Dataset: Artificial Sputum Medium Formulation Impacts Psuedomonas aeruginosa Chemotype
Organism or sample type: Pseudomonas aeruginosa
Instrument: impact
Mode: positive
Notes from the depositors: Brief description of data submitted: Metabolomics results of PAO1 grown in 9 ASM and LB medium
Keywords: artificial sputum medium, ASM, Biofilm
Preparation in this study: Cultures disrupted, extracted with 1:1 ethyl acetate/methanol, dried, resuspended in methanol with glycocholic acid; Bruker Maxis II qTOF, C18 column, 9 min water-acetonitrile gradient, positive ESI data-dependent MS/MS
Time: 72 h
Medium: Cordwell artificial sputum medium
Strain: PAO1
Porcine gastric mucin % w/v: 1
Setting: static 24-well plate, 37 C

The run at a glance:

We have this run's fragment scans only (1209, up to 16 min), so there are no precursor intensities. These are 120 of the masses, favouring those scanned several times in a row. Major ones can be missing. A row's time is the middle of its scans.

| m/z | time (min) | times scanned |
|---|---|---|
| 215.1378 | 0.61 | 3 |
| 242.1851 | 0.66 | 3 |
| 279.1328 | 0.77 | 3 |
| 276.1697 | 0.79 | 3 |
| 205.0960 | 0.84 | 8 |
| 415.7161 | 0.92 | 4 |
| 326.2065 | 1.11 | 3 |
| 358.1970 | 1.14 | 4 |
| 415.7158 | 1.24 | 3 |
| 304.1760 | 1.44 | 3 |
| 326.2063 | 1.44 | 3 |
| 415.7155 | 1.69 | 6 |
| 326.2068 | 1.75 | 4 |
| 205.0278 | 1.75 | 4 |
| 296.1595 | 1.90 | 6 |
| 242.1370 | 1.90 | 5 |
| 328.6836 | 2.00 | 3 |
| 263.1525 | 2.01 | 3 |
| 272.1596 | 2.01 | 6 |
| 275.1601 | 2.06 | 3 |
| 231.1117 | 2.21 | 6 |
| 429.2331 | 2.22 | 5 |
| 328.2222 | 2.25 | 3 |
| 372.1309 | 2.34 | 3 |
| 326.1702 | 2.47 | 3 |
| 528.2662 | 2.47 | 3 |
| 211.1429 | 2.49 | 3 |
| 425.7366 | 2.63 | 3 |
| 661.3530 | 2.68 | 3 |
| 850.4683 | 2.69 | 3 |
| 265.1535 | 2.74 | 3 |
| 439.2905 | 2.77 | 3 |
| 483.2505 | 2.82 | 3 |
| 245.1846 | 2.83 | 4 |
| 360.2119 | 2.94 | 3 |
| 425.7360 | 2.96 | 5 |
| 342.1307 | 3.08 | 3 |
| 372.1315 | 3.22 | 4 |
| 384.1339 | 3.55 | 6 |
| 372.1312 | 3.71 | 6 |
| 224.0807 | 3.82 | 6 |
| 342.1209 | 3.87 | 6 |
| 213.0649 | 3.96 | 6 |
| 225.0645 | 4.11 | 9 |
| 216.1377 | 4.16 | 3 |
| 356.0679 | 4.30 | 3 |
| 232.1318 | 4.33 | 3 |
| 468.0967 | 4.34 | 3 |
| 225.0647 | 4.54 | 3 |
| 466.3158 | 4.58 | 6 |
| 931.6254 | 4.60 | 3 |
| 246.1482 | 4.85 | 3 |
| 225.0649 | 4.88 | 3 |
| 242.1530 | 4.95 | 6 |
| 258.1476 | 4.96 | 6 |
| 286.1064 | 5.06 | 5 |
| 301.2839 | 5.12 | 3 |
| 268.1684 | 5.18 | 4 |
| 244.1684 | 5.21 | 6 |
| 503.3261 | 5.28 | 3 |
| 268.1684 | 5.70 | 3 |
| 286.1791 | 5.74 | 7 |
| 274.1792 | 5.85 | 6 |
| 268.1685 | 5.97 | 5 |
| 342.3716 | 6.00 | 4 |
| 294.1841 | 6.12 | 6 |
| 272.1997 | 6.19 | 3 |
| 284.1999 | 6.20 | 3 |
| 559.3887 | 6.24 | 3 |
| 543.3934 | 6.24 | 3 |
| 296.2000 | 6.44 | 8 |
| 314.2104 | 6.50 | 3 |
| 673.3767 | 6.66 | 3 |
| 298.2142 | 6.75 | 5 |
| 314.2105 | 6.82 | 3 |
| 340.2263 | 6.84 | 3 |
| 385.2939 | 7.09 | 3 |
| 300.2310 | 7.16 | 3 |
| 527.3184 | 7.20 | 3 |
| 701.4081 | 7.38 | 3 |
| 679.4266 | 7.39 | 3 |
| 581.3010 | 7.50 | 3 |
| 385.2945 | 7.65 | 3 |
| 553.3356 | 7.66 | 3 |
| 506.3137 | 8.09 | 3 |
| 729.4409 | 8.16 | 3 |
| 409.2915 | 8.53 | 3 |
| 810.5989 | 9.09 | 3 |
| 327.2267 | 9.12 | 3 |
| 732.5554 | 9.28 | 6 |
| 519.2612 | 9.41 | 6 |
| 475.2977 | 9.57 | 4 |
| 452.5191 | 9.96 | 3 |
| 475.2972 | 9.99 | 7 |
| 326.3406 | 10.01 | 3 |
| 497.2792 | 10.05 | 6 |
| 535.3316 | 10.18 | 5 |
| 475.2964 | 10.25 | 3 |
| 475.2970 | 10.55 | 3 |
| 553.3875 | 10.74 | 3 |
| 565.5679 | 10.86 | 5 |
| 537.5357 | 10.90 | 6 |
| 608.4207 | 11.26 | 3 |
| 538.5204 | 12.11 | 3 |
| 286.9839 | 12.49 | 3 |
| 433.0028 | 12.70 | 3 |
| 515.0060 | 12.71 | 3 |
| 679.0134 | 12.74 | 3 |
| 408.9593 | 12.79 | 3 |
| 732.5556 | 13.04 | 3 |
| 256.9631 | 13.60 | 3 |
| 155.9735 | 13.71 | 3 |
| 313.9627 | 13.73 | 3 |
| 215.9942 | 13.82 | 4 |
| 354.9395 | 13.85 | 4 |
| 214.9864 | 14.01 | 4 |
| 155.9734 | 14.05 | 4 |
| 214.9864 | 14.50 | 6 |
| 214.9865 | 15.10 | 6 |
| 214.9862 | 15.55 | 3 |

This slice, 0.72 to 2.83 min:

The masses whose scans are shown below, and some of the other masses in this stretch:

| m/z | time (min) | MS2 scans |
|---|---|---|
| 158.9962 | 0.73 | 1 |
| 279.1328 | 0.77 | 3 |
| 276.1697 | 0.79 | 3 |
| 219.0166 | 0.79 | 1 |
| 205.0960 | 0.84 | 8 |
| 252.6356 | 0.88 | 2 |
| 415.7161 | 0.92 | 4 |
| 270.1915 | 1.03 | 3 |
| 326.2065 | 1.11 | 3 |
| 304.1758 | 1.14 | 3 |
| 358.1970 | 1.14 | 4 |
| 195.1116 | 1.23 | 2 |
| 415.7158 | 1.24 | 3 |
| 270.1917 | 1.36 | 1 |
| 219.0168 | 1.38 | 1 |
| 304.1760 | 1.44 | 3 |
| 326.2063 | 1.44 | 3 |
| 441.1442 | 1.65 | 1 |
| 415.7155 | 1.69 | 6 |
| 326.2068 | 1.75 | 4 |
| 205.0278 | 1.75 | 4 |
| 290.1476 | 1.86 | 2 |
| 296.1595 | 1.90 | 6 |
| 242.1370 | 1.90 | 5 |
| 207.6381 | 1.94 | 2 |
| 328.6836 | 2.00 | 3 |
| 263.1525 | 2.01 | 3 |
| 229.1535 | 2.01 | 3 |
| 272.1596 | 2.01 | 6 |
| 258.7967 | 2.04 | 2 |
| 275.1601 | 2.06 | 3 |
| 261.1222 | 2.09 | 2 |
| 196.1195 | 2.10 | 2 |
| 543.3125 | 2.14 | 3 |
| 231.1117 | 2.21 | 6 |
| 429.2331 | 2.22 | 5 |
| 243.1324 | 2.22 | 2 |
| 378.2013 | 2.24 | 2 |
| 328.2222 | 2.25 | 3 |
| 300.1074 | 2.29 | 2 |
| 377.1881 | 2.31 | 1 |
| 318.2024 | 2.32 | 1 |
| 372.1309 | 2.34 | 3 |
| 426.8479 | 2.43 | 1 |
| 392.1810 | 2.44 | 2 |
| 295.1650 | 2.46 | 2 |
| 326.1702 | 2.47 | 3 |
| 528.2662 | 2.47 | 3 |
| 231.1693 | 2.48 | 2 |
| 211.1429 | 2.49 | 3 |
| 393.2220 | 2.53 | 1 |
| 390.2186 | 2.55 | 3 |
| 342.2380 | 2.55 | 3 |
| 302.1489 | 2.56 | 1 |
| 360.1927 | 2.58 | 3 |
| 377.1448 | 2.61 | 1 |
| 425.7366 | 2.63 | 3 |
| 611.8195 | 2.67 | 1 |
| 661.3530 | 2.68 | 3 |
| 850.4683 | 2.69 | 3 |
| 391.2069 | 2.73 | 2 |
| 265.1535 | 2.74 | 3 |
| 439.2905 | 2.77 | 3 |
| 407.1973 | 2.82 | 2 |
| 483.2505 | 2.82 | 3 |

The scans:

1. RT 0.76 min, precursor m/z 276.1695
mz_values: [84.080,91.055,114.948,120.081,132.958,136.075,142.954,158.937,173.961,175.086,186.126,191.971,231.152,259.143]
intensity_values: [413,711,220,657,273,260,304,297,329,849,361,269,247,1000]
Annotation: Likely formula C15H21N3O2 ([M+H]+, ion C15H22N3O2+). Likely class: Carboxylic acids and derivatives.
Possible structures for C15H21N3O2 [M+H]+ (probability): 3-(4-aminobutyl)-6-benzylpiperazine-2,5-dione, NCCCCC1NC(=O)C(Cc2ccccc2)NC1=O: 26%; CC(C)(N)CC1NC(=O)C(Cc2ccccc2)NC1=O (in silico): 3%; not listed: 71%
Fragment ions: 84.080 C5H10N+ (loss of C10H12N2O2); 91.055 C7H7+ (loss of C8H15N3O2); 120.081 C8H10N+ (loss of C7H12N2O2); 136.075 C8H10NO+ (loss of C7H12N2O); 175.086 C10H11N2O+ (loss of C5H11NO); 186.126 C13H16N+ (loss of C2H6N2O2); 259.143 C15H19N2O2+ (loss of NH3)

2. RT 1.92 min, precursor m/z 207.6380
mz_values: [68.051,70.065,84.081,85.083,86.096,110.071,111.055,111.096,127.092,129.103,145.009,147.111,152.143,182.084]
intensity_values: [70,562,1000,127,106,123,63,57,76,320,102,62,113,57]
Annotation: No confident match or formula.

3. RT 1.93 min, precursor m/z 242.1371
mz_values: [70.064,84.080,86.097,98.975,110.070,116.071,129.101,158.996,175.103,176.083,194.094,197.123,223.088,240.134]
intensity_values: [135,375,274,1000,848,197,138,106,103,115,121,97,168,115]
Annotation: Fragments with one fitting formula: 116.071 C5H10NO2+, 84.080 C5H10N+, 70.064 C4H8N+.

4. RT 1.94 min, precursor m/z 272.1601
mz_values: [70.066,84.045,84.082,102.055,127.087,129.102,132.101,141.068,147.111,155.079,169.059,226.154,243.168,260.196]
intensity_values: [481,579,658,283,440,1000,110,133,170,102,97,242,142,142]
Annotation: Best ion formula, uncertain: C12H22N3O4+.
Fragment ions: 70.066 C4H8N+; 84.082 C5H10N+ (loss of C7H12N2O4); 102.055 C4H8NO2+ (loss of C8H14N2O2); 127.087 C6H11N2O+ (loss of C6H11NO3); 129.102 C6H13N2O+ (loss of C6H9NO3); 132.101 C6H14NO2+ (loss of C6H8N2O2); 147.111 C6H15N2O2+ (loss of C6H7NO2); 169.059 C7H9N2O3+ (loss of C5H13NO); 226.154 C11H20N3O2+ (loss of CH2O2)

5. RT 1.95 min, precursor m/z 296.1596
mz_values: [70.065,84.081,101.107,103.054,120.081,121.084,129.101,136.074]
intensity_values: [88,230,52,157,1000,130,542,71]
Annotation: Best ion formula, uncertain: C14H22N3O4+. This scan alone may not settle the call.
Fragment ions: 70.065 C4H8N+; 84.081 C5H10N+; 101.107 C5H13N2+ (loss of C9H9NO4); 103.054 C8H7+ (loss of C6H15N3O4); 120.081 C8H10N+ (loss of C6H12N2O4); 129.101 C6H13N2O+ (loss of C8H9NO3); 136.074 C8H10NO+ (loss of C6H12N2O3)

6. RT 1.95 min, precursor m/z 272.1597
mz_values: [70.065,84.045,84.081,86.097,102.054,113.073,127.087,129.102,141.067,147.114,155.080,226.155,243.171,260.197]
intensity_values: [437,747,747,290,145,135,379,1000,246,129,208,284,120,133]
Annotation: Best ion formula, uncertain: C12H22N3O4+.
Fragment ions: 70.065 C4H8N+; 84.045 C4H6NO+ (loss of C8H16N2O3); 84.081 C5H10N+ (loss of C7H12N2O4); 86.097 C5H12N+ (loss of C7H10N2O4); 102.054 C4H8NO2+ (loss of C8H14N2O2); 127.087 C6H11N2O+ (loss of C6H11NO3); 129.102 C6H13N2O+ (loss of C6H9NO3); 155.080 C7H11N2O2+ (loss of C5H11NO2); 226.155 C11H20N3O2+ (loss of CH2O2)

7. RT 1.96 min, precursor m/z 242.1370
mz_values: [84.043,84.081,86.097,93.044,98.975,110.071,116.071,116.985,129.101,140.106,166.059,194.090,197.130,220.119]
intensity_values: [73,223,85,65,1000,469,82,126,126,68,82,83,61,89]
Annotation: Fragments with one fitting formula: 116.071 C5H10NO2+, 86.097 C5H12N+, 84.081 C5H10N+.

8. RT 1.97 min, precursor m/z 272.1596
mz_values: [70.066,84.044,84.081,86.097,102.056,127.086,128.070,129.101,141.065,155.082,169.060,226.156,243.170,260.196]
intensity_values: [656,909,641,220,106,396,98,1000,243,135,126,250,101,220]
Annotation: Best ion formula, uncertain: C12H22N3O4+.
Fragment ions: 70.066 C4H8N+; 84.044 C4H6NO+ (loss of C8H16N2O3); 84.081 C5H10N+ (loss of C7H12N2O4); 86.097 C5H12N+ (loss of C7H10N2O4); 102.056 C4H8NO2+ (loss of C8H14N2O2); 127.086 C6H11N2O+ (loss of C6H11NO3); 128.070 C6H10NO2+ (loss of C6H12N2O2); 129.101 C6H13N2O+ (loss of C6H9NO3); 141.065 C6H9N2O2+ (loss of C6H13NO2); 155.082 C7H11N2O2+ (loss of C5H11NO2); 169.060 C7H9N2O3+ (loss of C5H13NO); 226.156 C11H20N3O2+ (loss of CH2O2)

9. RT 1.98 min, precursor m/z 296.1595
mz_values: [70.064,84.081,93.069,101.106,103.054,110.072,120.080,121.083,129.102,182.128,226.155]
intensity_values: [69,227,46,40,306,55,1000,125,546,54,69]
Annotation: Ranked ion formulas (unconfirmed): C14H22N3O4+, score 0.41. Fragments with one fitting formula: 120.080 C8H10N+, 103.054 C8H7+, 84.081 C5H10N+, 70.064 C4H8N+.

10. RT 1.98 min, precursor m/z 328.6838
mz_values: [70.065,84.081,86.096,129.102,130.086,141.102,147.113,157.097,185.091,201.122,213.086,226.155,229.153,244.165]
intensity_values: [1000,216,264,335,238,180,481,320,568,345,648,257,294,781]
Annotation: Fragments with one fitting formula: 86.096 C5H12N+, 84.081 C5H10N+, 70.065 C4H8N+.

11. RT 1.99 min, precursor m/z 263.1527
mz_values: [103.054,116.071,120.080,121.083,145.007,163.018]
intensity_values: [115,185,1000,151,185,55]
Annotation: Ranked ion formulas (unconfirmed): C18H19N2+, score 0.21. Fragments with one fitting formula: 120.080 C8H10N+, 116.071 C5H10NO2+, 103.054 C8H7+.

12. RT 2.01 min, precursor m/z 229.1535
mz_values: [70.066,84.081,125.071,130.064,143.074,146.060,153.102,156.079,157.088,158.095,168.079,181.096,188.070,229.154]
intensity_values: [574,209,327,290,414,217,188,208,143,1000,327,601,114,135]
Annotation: Likely formula C11H20N2O3 ([M+H]+, ion C11H21N2O3+). Likely class: Carboxylic acids and derivatives. This scan alone may not settle the call.
Fragment ions: 70.066 C4H8N+ (loss of C7H13NO3); 84.081 C5H10N+ (loss of C6H11NO3); 125.071 C6H9N2O+ (loss of C5H12O2); 130.064 C9H8N+; 153.102 C8H13N2O+ (loss of C3H8O2); 157.088 C11H11N+•; 158.095 C11H12N+; 181.096 C9H13N2O2+; 229.154 precursor

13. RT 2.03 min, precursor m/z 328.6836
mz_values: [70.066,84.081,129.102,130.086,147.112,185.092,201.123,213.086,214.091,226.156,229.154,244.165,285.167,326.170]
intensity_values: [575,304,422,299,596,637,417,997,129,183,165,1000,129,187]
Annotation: Fragments with one fitting formula: 84.081 C5H10N+, 70.066 C4H8N+.

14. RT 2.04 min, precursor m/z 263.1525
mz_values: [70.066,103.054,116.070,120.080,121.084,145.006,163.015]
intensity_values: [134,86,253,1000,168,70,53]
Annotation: Ranked ion formulas (unconfirmed): C18H19N2+, score 0.78. If right, neutral C18H18N2, [M+H]+. Under C18H19N2+: assigned product ions: 120.080 C8H10N+, 103.054 C8H7+, 70.066 C4H8N+.

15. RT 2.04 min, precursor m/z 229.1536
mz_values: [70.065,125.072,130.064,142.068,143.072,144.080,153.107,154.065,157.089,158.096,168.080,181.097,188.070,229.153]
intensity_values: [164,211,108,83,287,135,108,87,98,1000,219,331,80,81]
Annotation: Likely formula C11H20N2O3 ([M+H]+, ion C11H21N2O3+). Likely class: Carboxylic acids and derivatives. This scan alone may not settle the call.
Fragment ions: 70.065 C4H8N+ (loss of C7H13NO3); 125.072 C6H9N2O+ (loss of C5H12O2); 130.064 C9H8N+; 143.072 C10H9N+•; 144.080 C10H10N+; 158.096 C11H12N+; 181.097 C9H13N2O2+; 229.153 precursor

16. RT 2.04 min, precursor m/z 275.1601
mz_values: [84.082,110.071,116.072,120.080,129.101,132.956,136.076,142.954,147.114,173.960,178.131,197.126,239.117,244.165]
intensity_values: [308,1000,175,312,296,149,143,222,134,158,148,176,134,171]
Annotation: Fragments with one fitting formula: 84.082 C5H10N+.

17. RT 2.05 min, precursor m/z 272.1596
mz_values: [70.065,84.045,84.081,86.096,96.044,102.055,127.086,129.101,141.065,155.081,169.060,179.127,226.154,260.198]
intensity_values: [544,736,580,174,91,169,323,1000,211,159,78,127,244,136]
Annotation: Best ion formula, uncertain: C12H22N3O4+.
Fragment ions: 70.065 C4H8N+; 84.045 C4H6NO+ (loss of C8H16N2O3); 84.081 C5H10N+ (loss of C7H12N2O4); 86.096 C5H12N+ (loss of C7H10N2O4); 96.044 C5H6NO+ (loss of C7H16N2O3); 102.055 C4H8NO2+ (loss of C8H14N2O2); 127.086 C6H11N2O+ (loss of C6H11NO3); 129.101 C6H13N2O+ (loss of C6H9NO3); 141.065 C6H9N2O2+ (loss of C6H13NO2); 155.081 C7H11N2O2+ (loss of C5H11NO2); 169.060 C7H9N2O3+ (loss of C5H13NO); 179.127 C8H19O4+ (loss of C4H3N3); 226.154 C11H20N3O2+ (loss of CH2O2)

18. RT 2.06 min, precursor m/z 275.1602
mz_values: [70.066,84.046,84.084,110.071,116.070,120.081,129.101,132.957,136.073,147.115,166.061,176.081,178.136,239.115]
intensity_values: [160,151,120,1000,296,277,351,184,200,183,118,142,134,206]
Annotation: Fragments with one fitting formula: 116.070 C5H10NO2+, 70.066 C4H8N+.

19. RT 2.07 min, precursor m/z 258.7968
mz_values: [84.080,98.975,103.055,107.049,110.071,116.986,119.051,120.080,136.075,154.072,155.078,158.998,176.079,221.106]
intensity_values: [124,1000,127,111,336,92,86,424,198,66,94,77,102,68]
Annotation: No confident match or formula.

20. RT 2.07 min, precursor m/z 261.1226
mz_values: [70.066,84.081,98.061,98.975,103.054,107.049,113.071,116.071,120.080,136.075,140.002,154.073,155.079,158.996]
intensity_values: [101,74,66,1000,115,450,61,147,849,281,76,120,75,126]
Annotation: Likely cyclo(tyrosyl-prolyl), O=C1NC(Cc2ccc(O)cc2)C(=O)N2CCCC12 or a close isomer (C14H16N2O3, [M+H]+). Likely class: Carboxylic acids and derivatives.
Fragment ions: 84.081 C5H10N+ (loss of C9H7NO3); 103.054 C8H7+ (loss of C6H10N2O3); 107.049 C7H7O+ (loss of C7H10N2O2); 113.071 C5H9N2O+ (loss of C9H8O2); 116.071 C5H10NO2+ (loss of C9H7NO); 120.080 C8H10N+ (loss of C6H7NO3); 136.075 C8H10NO+ (loss of C6H7NO2); 154.073 C7H10N2O2+•

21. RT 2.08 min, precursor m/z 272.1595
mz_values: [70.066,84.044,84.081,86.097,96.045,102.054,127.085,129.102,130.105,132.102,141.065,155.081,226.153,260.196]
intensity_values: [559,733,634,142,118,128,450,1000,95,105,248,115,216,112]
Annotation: Best ion formula, uncertain: C12H22N3O4+.
Fragment ions: 70.066 C4H8N+; 84.044 C4H6NO+ (loss of C8H16N2O3); 84.081 C5H10N+ (loss of C7H12N2O4); 86.097 C5H12N+ (loss of C7H10N2O4); 96.045 C5H6NO+ (loss of C7H16N2O3); 102.054 C4H8NO2+ (loss of C8H14N2O2); 127.085 C6H11N2O+ (loss of C6H11NO3); 129.102 C6H13N2O+ (loss of C6H9NO3); 132.102 C6H14NO2+ (loss of C6H8N2O2); 141.065 C6H9N2O2+ (loss of C6H13NO2); 155.081 C7H11N2O2+ (loss of C5H11NO2); 226.153 C11H20N3O2+ (loss of CH2O2)

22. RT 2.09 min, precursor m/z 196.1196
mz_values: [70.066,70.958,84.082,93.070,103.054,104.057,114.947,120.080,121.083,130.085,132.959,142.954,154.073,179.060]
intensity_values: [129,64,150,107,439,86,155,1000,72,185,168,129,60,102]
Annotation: Fragments with one fitting formula: 120.080 C8H10N+.

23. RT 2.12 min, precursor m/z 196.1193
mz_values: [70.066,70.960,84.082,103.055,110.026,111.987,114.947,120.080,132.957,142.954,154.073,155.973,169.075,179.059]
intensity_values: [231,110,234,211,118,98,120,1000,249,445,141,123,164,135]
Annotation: Neutral losses: C3H6 to 154.073. Fragments with one fitting formula: 120.080 C8H10N+.

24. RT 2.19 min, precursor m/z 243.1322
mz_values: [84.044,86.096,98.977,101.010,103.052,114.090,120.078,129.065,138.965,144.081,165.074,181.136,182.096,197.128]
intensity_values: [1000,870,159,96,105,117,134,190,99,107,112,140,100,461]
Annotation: Likely formula C11H18N2O4 ([M+H]+, ion C11H19N2O4+). Likely class: Carboxylic acids and derivatives.
Possible structures for C11H18N2O4 [M+H]+ (probability): Pyroglutamylleucine, CC(C)CC(NC(=O)C1CCC(=O)N1)C(=O)O: 8%; PyroglutamylIsoleucine, CCC(C)C(NC(=O)C1CCC(=O)N1)C(=O)O: 4%; not listed: 88%
Fragment ions: 84.044 C4H6NO+ (loss of C7H13NO3); 86.096 C5H12N+ (loss of C6H7NO4); 114.090 C6H12NO+ (loss of C5H7NO3); 129.065 C5H9N2O2+ (loss of C6H10O2); 144.081 C10H10N+; 197.128 C10H17N2O2+ (loss of CH2O2)

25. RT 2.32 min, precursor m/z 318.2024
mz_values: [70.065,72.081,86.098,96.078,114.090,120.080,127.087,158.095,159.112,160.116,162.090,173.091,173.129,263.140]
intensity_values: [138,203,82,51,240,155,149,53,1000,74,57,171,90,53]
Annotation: Likely formula C14H27N3O5 ([M+H]+, ion C14H28N3O5+). This scan alone may not settle the call.
Possible structures for C14H27N3O5 [M+H]+ (probability): Ser-Val-Leu, CC(C)CC(NC(=O)C(NC(=O)C(N)CO)C(C)C)C(=O)O: 10%; Ser-Val-Ile, CCC(C)C(NC(=O)C(NC(=O)C(N)CO)C(C)C)C(=O)O: 5%; not listed: 85%
Fragment ions: 70.065 C4H8N+; 72.081 C4H10N+; 114.090 C6H12NO+; 120.080 C8H10N+; 127.087 C6H11N2O+ (loss of C8H17NO4); 158.095 C11H12N+; 159.112 C7H15N2O2+ (loss of C7H13NO3); 162.090 C10H12NO+; 173.091 C7H13N2O3+ (loss of C7H15NO2); 173.129 C8H17N2O2+ (loss of C6H11NO3)

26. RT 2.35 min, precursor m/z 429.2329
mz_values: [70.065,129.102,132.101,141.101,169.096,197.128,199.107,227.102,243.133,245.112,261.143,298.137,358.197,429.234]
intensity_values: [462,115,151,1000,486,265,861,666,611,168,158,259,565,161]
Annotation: Likely formula C19H32N4O7 ([M+H]+, ion C19H33N4O7+). Likely class: Polypeptides.
Possible structures for C19H32N4O7 [M+H]+ (probability): CC(C)CC(NC(=O)C(CCC(=O)O)NC(=O)C1CCCN1C(=O)C(C)N)C(=O)O (in silico): 10%; CCC(C)C(NC(=O)C(CCC(=O)O)NC(=O)C1CCCN1C(=O)C(C)N)C(=O)O (in silico): 6%; not listed: 84%
Fragment ions: 70.065 C4H8N+; 129.102 C6H13N2O+; 132.101 C6H14NO2+; 141.101 C7H13N2O+; 169.096 C8H13N2O2+; 197.128 C10H17N2O2+; 199.107 C9H15N2O3+; 227.102 C10H15N2O4+; 243.133 C11H19N2O4+ (loss of C8H14N2O3); 245.112 C10H17N2O5+ (loss of C9H16N2O2); 261.143 C11H21N2O5+ (loss of C8H12N2O2); 298.137 C13H20N3O5+ (loss of C6H13NO2); 358.197 C16H28N3O6+ (loss of C3H5NO); 429.234 precursor

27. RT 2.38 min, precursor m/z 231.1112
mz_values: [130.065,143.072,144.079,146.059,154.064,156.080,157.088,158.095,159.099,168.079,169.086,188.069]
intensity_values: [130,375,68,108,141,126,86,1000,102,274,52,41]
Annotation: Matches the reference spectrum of Tetrahydroharman-3-carboxylic acid. Formula C13H14N2O2, ion [M+H]+, structure CC1NC(C(=O)O)Cc2c1[nH]c1ccccc21. Belongs to Alkaloids and derivatives / Harmala alkaloids.
Fragment ions: 130.065 C9H8N+ indolylmethyl (quinolinium); 143.072 C10H9N+•; 146.059 C9H8NO+ (loss of C4H7NO); 154.064 C11H8N+ (loss of C2H7NO2); 156.080 C11H10N+ (loss of C2H5NO2); 158.095 C11H12N+ (loss of C2H3NO2); 168.079 C12H10N+ (loss of CH5NO2); 188.069 C11H10NO2+ (loss of C2H5N)

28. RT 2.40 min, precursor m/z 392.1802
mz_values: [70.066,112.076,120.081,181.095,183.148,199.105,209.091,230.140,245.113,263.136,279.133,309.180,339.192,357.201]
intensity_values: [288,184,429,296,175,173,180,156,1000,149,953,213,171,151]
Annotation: Fragments with one fitting formula: 120.081 C8H10N+, 112.076 C6H10NO+, 70.066 C4H8N+.

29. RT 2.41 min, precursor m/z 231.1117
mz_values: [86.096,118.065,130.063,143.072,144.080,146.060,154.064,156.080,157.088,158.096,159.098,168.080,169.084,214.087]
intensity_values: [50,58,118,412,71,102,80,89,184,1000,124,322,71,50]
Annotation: Putatively Tetrahydroharman-3-carboxylic acid (C13H14N2O2, [M+H]+): CC1NC(C(=O)O)Cc2c1[nH]c1ccccc21. Compound class: Harmala alkaloids.
Fragment ions: 118.065 C8H8N+ (loss of C5H7NO2); 130.063 C9H8N+ indolylmethyl (quinolinium); 143.072 C10H9N+•; 144.080 C10H10N+ (loss of C3H5NO2); 146.060 C9H8NO+ (loss of C4H7NO); 154.064 C11H8N+ (loss of C2H7NO2); 156.080 C11H10N+ (loss of C2H5NO2); 157.088 C11H11N+•; 158.096 C11H12N+ (loss of C2H3NO2); 168.080 C12H10N+ (loss of CH5NO2); 214.087 C13H12NO2+ (loss of NH3)

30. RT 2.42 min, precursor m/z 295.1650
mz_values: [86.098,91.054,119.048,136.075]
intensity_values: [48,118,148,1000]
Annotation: [M+H]+ of C15H22N2O4: H-Tyr-Leu-OH, CC(C)CC(NC(=O)C(N)Cc1ccc(O)cc1)C(=O)O, or an isomer much like it. Likely class: Carboxylic acids and derivatives.
Possible structures for C15H22N2O4 [M+H]+ (probability): H-Tyr-Leu-OH, CC(C)CC(NC(=O)C(N)Cc1ccc(O)cc1)C(=O)O: 39%; H-Tyr-Ile-OH, CCC(C)C(NC(=O)C(N)Cc1ccc(O)cc1)C(=O)O: 9%; not listed: 52%
Fragment ions: 91.054 C7H7+; 119.048 C8H7O+ (loss of C7H16N2O3); 136.075 C8H10NO+ (loss of C7H13NO3)

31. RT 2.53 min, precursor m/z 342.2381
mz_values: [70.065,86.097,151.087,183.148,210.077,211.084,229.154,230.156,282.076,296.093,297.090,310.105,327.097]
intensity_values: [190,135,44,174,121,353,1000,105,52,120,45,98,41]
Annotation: [M+H]+ of C17H31N3O4: diprotin A, CCC(C)C(N)C(=O)N1CCCC1C(=O)NC(C(=O)O)C(C)CC, or an isomer much like it. Likely class: Carboxylic acids and derivatives.
Possible structures for C17H31N3O4 [M+H]+ (probability): diprotin A, CCC(C)C(N)C(=O)N1CCCC1C(=O)NC(C(=O)O)C(C)CC: 34%; Ile-Pro-Leu, CCC(C)C(N)C(=O)N1CCCC1C(=O)NC(CC(C)C)C(=O)O: 9%; Leu-Pro-Ile, CCC(C)C(NC(=O)C1CCCN1C(=O)C(N)CC(C)C)C(=O)O: 6%; not listed: 51%
Fragment ions: 70.065 C4H8N+; 86.097 C5H12N+; 151.087 C8H11N2O+ (loss of C9H21NO3); 183.148 C10H19N2O+ (loss of C7H13NO3); 211.084 C10H13NO4+•; 229.154 C11H21N2O3+ (loss of C6H11NO)

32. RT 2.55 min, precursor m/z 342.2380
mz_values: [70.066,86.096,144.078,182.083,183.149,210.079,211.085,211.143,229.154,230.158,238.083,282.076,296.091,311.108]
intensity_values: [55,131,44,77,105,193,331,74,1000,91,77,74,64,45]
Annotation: [M+H]+ of C17H31N3O4: diprotin A, CCC(C)C(N)C(=O)N1CCCC1C(=O)NC(C(=O)O)C(C)CC, or an isomer much like it. Likely class: Carboxylic acids and derivatives.
Possible structures for C17H31N3O4 [M+H]+ (probability): diprotin A, CCC(C)C(N)C(=O)N1CCCC1C(=O)NC(C(=O)O)C(C)CC: 34%; Ile-Pro-Leu, CCC(C)C(N)C(=O)N1CCCC1C(=O)NC(CC(C)C)C(=O)O: 9%; Leu-Pro-Ile, CCC(C)C(NC(=O)C1CCCN1C(=O)C(N)CC(C)C)C(=O)O: 6%; not listed: 51%
Fragment ions: 86.096 C5H12N+; 183.149 C10H19N2O+ (loss of C7H13NO3); 211.143 C11H19N2O2+ (loss of C6H13NO2); 229.154 C11H21N2O3+ (loss of C6H11NO)

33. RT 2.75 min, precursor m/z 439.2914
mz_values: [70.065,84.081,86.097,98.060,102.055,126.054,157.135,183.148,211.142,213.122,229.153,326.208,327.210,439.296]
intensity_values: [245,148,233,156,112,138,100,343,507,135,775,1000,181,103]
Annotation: Likely formula C22H38N4O5 ([M+H]+, ion C22H39N4O5+).
Fragment ions: 70.065 C4H8N+; 84.081 C5H10N+; 86.097 C5H12N+; 98.060 C5H8NO+; 102.055 C4H8NO2+; 126.054 C6H8NO2+; 183.148 C10H19N2O+; 211.142 C11H19N2O2+; 213.122 C10H17N2O3+; 229.153 C11H21N2O3+

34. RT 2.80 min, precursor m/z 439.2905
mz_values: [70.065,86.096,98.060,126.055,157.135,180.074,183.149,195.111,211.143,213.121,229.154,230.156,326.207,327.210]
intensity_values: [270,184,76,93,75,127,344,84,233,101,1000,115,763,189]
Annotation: Likely formula C22H38N4O5 ([M+H]+, ion C22H39N4O5+). Likely class: Polypeptides.
Possible structures for C22H38N4O5 [M+H]+ (probability): CC(C)CC(N)C(=O)N1CCCC1C(=O)N1CCCC1C(=O)NC(CC(C)C)C(=O)O: 12%; CCC(C)C(NC(=O)C1CCCN1C(=O)C1CCCN1C(=O)C(N)CC(C)C)C(=O)O (in silico): 7%; CCC(C)C(N)C(=O)N1CCCC1C(=O)N1CCCC1C(=O)NC(C(=O)O)C(C)CC (in silico): 4%; not listed: 77%
Fragment ions: 70.065 C4H8N+; 86.096 C5H12N+; 98.060 C5H8NO+; 126.055 C6H8NO2+; 183.149 C10H19N2O+; 195.111 C10H15N2O2+; 211.143 C11H19N2O2+; 213.121 C10H17N2O3+; 229.154 C11H21N2O3+; 326.207 C16H28N3O4+ (loss of C6H11NO)

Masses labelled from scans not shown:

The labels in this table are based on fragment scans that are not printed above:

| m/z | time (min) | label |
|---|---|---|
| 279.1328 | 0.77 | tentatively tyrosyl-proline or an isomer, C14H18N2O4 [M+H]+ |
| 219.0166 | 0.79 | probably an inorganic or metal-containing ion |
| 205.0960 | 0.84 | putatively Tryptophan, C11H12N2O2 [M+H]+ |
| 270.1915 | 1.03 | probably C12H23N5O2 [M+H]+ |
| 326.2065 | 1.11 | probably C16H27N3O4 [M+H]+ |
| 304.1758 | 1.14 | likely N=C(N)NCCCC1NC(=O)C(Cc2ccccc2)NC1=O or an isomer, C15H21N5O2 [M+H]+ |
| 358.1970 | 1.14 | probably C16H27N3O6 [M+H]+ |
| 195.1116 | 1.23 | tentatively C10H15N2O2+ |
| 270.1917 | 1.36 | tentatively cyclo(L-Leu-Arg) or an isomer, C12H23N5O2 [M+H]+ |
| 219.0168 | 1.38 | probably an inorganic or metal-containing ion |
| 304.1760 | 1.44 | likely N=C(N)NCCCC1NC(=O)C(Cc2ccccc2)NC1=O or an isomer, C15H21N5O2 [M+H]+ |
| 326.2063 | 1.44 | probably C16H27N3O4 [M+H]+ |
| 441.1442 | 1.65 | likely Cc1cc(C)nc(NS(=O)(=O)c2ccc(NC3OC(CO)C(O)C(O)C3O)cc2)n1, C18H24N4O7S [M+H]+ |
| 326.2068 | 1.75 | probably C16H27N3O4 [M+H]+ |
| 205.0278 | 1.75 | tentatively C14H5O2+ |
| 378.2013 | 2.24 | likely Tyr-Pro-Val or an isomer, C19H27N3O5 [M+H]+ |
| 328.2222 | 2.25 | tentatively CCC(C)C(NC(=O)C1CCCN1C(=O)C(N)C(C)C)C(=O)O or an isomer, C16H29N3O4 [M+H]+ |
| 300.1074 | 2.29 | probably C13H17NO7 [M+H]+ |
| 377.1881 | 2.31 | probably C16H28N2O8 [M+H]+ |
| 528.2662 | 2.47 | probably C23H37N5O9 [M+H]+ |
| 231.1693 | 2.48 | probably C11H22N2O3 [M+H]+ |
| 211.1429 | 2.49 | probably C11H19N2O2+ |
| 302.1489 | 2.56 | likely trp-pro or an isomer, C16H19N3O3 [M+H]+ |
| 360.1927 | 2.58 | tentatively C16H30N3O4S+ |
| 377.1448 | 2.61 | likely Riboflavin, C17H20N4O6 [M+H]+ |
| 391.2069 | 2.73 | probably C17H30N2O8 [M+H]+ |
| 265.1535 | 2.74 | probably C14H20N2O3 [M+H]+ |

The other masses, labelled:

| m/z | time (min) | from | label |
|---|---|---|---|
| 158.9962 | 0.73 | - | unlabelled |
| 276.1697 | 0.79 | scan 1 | probably C15H21N3O2 [M+H]+ |
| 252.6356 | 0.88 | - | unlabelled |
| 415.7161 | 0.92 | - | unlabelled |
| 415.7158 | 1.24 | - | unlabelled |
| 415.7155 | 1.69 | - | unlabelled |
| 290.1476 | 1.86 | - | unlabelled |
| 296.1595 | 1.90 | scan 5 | tentatively C14H22N3O4+ |
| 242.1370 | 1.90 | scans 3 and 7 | unlabelled |
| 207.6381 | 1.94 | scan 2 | unlabelled |
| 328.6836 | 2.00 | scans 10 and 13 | unlabelled |
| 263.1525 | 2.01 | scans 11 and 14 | unlabelled |
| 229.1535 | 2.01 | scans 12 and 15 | probably C11H20N2O3 [M+H]+ |
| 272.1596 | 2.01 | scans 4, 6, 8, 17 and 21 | tentatively C12H22N3O4+ |
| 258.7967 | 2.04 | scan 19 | unlabelled |
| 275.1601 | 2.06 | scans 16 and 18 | unlabelled |
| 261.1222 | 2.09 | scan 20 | likely cyclo(tyrosyl-prolyl) or an isomer, C14H16N2O3 [M+H]+ |
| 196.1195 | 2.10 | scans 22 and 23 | unlabelled |
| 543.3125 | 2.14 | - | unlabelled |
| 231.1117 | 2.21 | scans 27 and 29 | putatively Tetrahydroharman-3-carboxylic acid, C13H14N2O2 [M+H]+ |
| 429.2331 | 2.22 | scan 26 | probably C19H32N4O7 [M+H]+ |
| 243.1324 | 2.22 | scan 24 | probably C11H18N2O4 [M+H]+ |
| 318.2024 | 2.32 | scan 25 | probably C14H27N3O5 [M+H]+ |
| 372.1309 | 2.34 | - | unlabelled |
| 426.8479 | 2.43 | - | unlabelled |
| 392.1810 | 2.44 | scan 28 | unlabelled |
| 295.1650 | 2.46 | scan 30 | H-Tyr-Leu-OH or an isomer, C15H22N2O4 [M+H]+ |
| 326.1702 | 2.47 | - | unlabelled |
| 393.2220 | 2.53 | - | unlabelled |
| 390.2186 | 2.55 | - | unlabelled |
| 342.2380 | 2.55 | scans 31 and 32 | diprotin A or an isomer, C17H31N3O4 [M+H]+ |
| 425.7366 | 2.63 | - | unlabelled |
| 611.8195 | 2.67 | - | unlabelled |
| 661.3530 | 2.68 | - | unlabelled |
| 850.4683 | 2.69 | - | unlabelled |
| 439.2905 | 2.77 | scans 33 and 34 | probably C22H38N4O5 [M+H]+ |
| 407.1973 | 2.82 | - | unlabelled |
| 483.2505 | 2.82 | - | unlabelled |